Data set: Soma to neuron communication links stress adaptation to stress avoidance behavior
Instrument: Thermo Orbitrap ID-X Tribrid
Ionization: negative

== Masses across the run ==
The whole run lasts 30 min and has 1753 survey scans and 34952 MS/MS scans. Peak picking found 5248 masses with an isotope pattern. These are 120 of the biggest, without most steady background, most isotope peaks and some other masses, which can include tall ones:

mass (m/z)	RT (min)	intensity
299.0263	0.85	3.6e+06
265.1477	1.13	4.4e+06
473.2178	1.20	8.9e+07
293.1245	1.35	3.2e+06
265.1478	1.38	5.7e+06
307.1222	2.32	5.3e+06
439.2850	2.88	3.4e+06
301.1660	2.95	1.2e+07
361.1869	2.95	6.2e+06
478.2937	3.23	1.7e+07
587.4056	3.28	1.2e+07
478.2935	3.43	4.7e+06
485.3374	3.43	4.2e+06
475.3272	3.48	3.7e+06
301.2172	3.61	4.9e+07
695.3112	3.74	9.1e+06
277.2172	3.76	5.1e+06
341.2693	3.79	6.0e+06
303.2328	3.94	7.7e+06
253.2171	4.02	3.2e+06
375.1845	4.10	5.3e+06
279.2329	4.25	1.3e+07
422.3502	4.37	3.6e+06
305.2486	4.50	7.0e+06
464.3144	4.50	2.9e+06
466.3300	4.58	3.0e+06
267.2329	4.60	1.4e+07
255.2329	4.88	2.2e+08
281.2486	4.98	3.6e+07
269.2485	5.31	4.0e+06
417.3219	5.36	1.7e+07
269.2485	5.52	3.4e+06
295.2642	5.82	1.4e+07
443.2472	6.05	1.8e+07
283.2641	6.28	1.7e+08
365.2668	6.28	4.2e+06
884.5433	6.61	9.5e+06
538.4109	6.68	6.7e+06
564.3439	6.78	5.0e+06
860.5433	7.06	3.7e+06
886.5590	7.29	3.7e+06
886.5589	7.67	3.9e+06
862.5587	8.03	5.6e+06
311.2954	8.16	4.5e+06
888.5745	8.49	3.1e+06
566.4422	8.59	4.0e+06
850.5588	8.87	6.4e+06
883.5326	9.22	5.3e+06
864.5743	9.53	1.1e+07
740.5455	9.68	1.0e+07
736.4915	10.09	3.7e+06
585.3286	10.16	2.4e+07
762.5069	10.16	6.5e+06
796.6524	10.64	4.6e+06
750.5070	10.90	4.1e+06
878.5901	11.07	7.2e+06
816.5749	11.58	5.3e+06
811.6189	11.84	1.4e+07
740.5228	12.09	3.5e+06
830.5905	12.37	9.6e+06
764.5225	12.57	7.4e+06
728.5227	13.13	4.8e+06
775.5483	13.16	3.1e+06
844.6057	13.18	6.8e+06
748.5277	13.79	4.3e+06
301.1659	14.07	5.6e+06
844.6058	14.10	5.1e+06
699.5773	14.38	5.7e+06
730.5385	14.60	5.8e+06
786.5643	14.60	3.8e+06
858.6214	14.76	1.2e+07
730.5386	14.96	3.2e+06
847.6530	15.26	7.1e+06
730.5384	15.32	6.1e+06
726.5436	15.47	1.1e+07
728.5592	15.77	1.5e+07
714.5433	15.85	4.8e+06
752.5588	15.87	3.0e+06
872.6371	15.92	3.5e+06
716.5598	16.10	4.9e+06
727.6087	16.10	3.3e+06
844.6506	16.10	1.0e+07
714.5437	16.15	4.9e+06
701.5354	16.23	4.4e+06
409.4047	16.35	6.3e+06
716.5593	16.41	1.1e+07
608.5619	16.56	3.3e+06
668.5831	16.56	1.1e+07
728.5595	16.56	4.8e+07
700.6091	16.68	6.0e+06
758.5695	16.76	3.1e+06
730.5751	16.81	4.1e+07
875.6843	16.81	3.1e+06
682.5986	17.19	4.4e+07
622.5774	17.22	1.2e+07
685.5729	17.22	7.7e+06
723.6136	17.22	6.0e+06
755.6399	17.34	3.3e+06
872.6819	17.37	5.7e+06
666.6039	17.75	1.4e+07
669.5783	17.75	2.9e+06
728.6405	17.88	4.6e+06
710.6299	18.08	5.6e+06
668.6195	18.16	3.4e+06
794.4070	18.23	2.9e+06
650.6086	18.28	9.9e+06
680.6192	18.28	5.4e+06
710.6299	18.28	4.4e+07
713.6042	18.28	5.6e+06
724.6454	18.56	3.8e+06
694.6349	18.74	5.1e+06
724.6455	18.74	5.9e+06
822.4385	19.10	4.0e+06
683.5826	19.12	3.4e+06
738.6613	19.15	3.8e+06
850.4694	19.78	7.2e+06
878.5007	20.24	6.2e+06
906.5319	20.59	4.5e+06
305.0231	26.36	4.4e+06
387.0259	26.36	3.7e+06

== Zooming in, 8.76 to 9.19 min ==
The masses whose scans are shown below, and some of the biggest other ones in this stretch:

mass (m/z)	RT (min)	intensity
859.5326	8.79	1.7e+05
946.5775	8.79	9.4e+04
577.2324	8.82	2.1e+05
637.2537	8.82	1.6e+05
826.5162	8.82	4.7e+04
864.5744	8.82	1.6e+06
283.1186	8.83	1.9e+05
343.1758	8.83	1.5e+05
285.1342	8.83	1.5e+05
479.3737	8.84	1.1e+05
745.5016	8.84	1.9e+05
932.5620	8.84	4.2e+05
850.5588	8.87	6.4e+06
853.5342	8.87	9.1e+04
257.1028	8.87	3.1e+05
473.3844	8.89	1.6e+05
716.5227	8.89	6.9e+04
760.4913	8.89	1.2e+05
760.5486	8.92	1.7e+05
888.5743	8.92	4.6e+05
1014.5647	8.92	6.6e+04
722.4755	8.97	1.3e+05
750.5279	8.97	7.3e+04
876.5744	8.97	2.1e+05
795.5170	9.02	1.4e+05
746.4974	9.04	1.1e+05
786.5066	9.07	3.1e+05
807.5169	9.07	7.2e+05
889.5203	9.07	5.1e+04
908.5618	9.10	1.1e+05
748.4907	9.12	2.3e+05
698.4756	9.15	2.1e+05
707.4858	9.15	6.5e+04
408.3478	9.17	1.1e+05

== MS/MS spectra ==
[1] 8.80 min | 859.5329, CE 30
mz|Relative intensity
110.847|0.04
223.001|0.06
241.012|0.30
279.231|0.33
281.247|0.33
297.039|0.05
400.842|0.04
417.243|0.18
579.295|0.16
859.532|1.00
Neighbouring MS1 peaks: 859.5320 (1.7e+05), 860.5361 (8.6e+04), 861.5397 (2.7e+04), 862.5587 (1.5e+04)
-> The ion is C45H80O13P-.

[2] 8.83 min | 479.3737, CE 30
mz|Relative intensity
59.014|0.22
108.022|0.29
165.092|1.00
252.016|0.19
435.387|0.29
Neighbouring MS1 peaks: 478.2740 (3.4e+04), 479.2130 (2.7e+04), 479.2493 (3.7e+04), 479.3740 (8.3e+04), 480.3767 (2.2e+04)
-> Ion C29H51O5-, likely [M-H]- of C29H52O5; structure open. Estimated probability 0.97.
Peaks:
- 59.014 C2H3O2-
- 108.022 C6H4O2-•
- 165.092 C10H13O2-

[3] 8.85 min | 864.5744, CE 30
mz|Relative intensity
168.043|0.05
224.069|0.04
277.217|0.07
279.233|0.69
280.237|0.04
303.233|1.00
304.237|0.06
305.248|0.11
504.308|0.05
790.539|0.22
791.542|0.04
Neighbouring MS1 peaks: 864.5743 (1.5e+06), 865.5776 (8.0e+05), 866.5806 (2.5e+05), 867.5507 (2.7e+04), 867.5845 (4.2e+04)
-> The fragments point to phosphatidylcholine: PC 18:2_20:4, C46H80NO8P, [M+CH3COO]-. Double-bond positions are not determined.
Peaks:
- 168.043 C4H11NO4P-
- 277.217 C18H29O2-
- 279.233 C18H31O2-
- 303.233 C20H31O2-
- 305.248 C20H33O2-
- 504.308 C25H47NO7P-
- 790.539 C45H77NO8P- (loss of C3H6O2)

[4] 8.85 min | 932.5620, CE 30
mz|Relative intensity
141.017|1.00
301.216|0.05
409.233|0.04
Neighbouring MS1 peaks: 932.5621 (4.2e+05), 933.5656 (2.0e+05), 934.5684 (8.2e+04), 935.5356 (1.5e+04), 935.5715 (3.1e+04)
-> The ion is C49H84NNaO12P-. This ion alone may not settle the call. Estimated probability 0.90.
Peaks:
- 141.017 C4H6NaO4-
- 301.216 C20H29O2-
- 409.233 C17H39NaO7P-

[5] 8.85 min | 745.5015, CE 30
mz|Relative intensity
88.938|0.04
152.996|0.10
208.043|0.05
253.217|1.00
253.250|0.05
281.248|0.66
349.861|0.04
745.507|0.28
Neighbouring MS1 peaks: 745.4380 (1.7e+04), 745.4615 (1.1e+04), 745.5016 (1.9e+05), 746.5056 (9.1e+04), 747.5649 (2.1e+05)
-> Fragments are those of a phosphatidylglycerol (or its isomer BMP). Mass fits PG 16:1_18:1, C40H75O10P, as [M-H]-. Chain lengths come from the fragments; sn-positions and double-bond positions are open.
Peaks:
- 152.996 C3H6O5P-
- 253.217 C16H29O2-
- 281.248 C18H33O2-
- 745.507 precursor

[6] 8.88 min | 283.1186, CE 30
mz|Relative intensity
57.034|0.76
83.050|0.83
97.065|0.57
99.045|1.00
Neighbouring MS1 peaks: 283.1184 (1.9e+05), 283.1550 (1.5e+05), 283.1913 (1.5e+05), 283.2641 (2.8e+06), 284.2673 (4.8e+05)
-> The ion is C14H19O6-. Estimated probability 0.98.
Peaks:
- 57.034 C3H5O-
- 83.050 C5H7O-
- 97.065 C6H9O-
- 99.045 C5H7O2-

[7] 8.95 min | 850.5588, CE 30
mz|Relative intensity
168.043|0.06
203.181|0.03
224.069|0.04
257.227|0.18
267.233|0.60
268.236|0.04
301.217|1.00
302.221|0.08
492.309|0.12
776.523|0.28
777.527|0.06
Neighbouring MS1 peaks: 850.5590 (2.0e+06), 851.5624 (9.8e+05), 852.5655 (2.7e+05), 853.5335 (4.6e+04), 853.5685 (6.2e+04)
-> phosphatidylcholine; PC 17:1_20:5; C45H78NO8P; [M+CH3COO]-. Double-bond positions are not determined.
Peaks:
- 168.043 C4H11NO4P-
- 224.069 C7H15NO5P-
- 257.227 C19H29-
- 267.233 C17H31O2-
- 301.217 C20H29O2-
- 492.309 C24H47NO7P-
- 776.523 C44H75NO8P- (loss of C3H6O2)

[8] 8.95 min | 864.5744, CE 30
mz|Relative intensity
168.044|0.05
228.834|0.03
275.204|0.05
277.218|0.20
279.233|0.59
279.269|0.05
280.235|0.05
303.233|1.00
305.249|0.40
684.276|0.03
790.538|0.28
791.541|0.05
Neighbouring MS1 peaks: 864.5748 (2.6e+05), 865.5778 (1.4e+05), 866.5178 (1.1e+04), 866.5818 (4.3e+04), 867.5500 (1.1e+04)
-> [M+CH3COO]- of PC 38:6, C46H80NO8P (rule-based lipid annotation). Sum composition; the individual chains are not resolved.
Peaks:
- 168.044 C4H11NO4P-
- 277.218 C18H29O2-
- 279.233 C18H31O2-
- 279.269 C19H35O-
- 303.233 C20H31O2-
- 305.249 C20H33O2-
- 790.538 C45H77NO8P- (loss of C3H6O2)

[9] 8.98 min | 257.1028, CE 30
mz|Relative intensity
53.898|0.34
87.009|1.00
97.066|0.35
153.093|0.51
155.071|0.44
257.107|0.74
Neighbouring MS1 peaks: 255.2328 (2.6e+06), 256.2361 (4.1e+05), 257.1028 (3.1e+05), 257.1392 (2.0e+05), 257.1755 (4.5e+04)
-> The ion is C12H17O6-. Estimated probability 0.94.
Peaks:
- 87.009 C3H3O3-
- 97.066 C6H9O-
- 155.071 C8H11O3-

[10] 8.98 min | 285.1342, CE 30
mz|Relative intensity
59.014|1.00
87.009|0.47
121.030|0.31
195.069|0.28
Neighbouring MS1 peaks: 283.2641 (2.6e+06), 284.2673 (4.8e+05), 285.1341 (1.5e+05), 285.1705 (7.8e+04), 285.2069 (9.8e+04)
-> The ion is C14H21O6-. Estimated probability 0.90.
Peaks:
- 59.014 C2H3O2-
- 87.009 C3H3O3-
- 121.030 C7H5O2-

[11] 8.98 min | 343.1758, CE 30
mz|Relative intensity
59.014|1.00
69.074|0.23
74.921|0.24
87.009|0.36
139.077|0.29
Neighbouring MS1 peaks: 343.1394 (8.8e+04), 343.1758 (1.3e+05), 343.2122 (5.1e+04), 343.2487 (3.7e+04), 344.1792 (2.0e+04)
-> The ion is C17H27O7-. Estimated probability 0.95.
Peaks:
- 59.014 C2H3O2-
- 87.009 C3H3O3-

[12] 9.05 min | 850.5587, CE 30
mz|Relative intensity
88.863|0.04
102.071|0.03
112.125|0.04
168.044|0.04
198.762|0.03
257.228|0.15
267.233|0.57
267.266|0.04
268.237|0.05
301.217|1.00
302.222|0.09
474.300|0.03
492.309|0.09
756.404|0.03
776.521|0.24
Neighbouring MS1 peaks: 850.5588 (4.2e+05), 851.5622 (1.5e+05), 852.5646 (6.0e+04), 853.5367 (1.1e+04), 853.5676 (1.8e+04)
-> Lipid: PC 17:1_20:5 (C45H78NO8P, [M+CH3COO]-).
Peaks:
- 257.228 C19H29-
- 267.233 C17H31O2-
- 301.217 C20H29O2-
- 492.309 C24H47NO7P-
- 776.521 C44H75NO8P- (loss of C3H6O2)

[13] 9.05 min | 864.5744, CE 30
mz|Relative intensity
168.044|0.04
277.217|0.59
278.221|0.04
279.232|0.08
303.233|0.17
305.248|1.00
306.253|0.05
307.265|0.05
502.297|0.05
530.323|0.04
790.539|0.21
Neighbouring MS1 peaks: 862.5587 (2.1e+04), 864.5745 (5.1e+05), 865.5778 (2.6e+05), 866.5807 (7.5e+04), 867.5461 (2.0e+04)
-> Level 3: PC 18:3_20:3 | C46H80NO8P | [M+CH3COO]-. Chain lengths come from the fragments; sn-positions and double-bond positions are open.
Peaks:
- 168.044 C4H11NO4P-
- 277.217 C18H29O2-
- 279.232 C18H31O2-
- 303.233 C20H31O2-
- 305.248 C20H33O2-
- 307.265 C20H35O2-
- 790.539 C45H77NO8P- (loss of C3H6O2)

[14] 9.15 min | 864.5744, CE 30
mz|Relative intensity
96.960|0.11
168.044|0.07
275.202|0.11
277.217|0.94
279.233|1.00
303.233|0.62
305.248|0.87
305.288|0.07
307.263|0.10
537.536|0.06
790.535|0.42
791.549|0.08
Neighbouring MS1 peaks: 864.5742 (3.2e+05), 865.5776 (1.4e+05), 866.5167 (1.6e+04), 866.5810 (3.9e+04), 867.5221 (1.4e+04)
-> phosphatidylcholine; PC 38:6; C46H80NO8P; [M+CH3COO]-.
Peaks:
- 275.202 C18H27O2-
- 277.217 C18H29O2-
- 279.233 C18H31O2-
- 303.233 C20H31O2-
- 305.248 C20H33O2-

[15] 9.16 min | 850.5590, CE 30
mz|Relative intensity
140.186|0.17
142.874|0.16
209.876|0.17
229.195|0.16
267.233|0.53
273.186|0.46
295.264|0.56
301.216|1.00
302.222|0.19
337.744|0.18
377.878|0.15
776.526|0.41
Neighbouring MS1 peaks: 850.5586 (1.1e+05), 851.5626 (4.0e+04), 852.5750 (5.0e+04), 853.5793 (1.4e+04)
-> [M+CH3COO]- of PC 37:6, C45H78NO8P (rule-based lipid annotation). Only the total of carbons and double bonds is known.
Peaks:
- 229.195 C17H25-
- 267.233 C17H31O2-
- 273.186 C18H25O2-
- 295.264 C19H35O2-

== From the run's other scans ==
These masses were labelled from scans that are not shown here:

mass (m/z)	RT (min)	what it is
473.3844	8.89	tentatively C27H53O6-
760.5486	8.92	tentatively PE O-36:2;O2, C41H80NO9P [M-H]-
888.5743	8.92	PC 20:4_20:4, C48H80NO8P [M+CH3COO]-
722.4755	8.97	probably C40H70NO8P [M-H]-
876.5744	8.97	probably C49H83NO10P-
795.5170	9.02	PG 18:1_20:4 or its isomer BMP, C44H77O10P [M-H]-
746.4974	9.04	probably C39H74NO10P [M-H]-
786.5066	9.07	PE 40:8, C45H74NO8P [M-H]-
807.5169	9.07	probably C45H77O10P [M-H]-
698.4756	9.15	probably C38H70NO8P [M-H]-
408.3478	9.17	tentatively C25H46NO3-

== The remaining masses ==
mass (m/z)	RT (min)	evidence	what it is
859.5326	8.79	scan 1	probably C45H80O13P-
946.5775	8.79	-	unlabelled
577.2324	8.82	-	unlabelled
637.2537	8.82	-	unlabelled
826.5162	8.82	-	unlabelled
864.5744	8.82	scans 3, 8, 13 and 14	PC 18:2_20:4, C46H80NO8P [M+CH3COO]-
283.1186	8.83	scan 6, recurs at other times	C14H19O6- (perhaps background, or a peak's tail)
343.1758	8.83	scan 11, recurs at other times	C17H27O7- (perhaps background, or a peak's tail)
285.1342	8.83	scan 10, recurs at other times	C14H21O6- (perhaps background, or a peak's tail)
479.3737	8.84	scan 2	probably C29H52O5 [M-H]-
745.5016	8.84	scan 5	PG 16:1_18:1 or its isomer BMP, C40H75O10P [M-H]-
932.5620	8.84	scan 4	probably C49H84NNaO12P-
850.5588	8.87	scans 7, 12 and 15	PC 17:1_20:5, C45H78NO8P [M+CH3COO]-
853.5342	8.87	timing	probably [M+NO3]- of the molecule that gives 850.5588 (PC 17:1_20:5)
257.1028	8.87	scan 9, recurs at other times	C12H17O6- (perhaps background, or a peak's tail)
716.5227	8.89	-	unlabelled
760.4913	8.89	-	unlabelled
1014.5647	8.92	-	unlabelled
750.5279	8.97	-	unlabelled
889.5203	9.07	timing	probably [M-H+CH3COONa]- of the molecule that gives 807.5169 (C45H77O10P)
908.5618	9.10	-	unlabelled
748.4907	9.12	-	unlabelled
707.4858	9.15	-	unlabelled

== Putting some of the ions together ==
- At 8.87 min, 2 masses probably come from one molecule, PC 17:1_20:5 (C45H78NO8P): 850.5588 [M+CH3COO]- and 853.5342 [M+NO3]-.
- At 9.07 min, 2 masses probably come from one molecule, C45H77O10P: 807.5169 [M-H]- and 889.5203 [M-H+CH3COONa]-.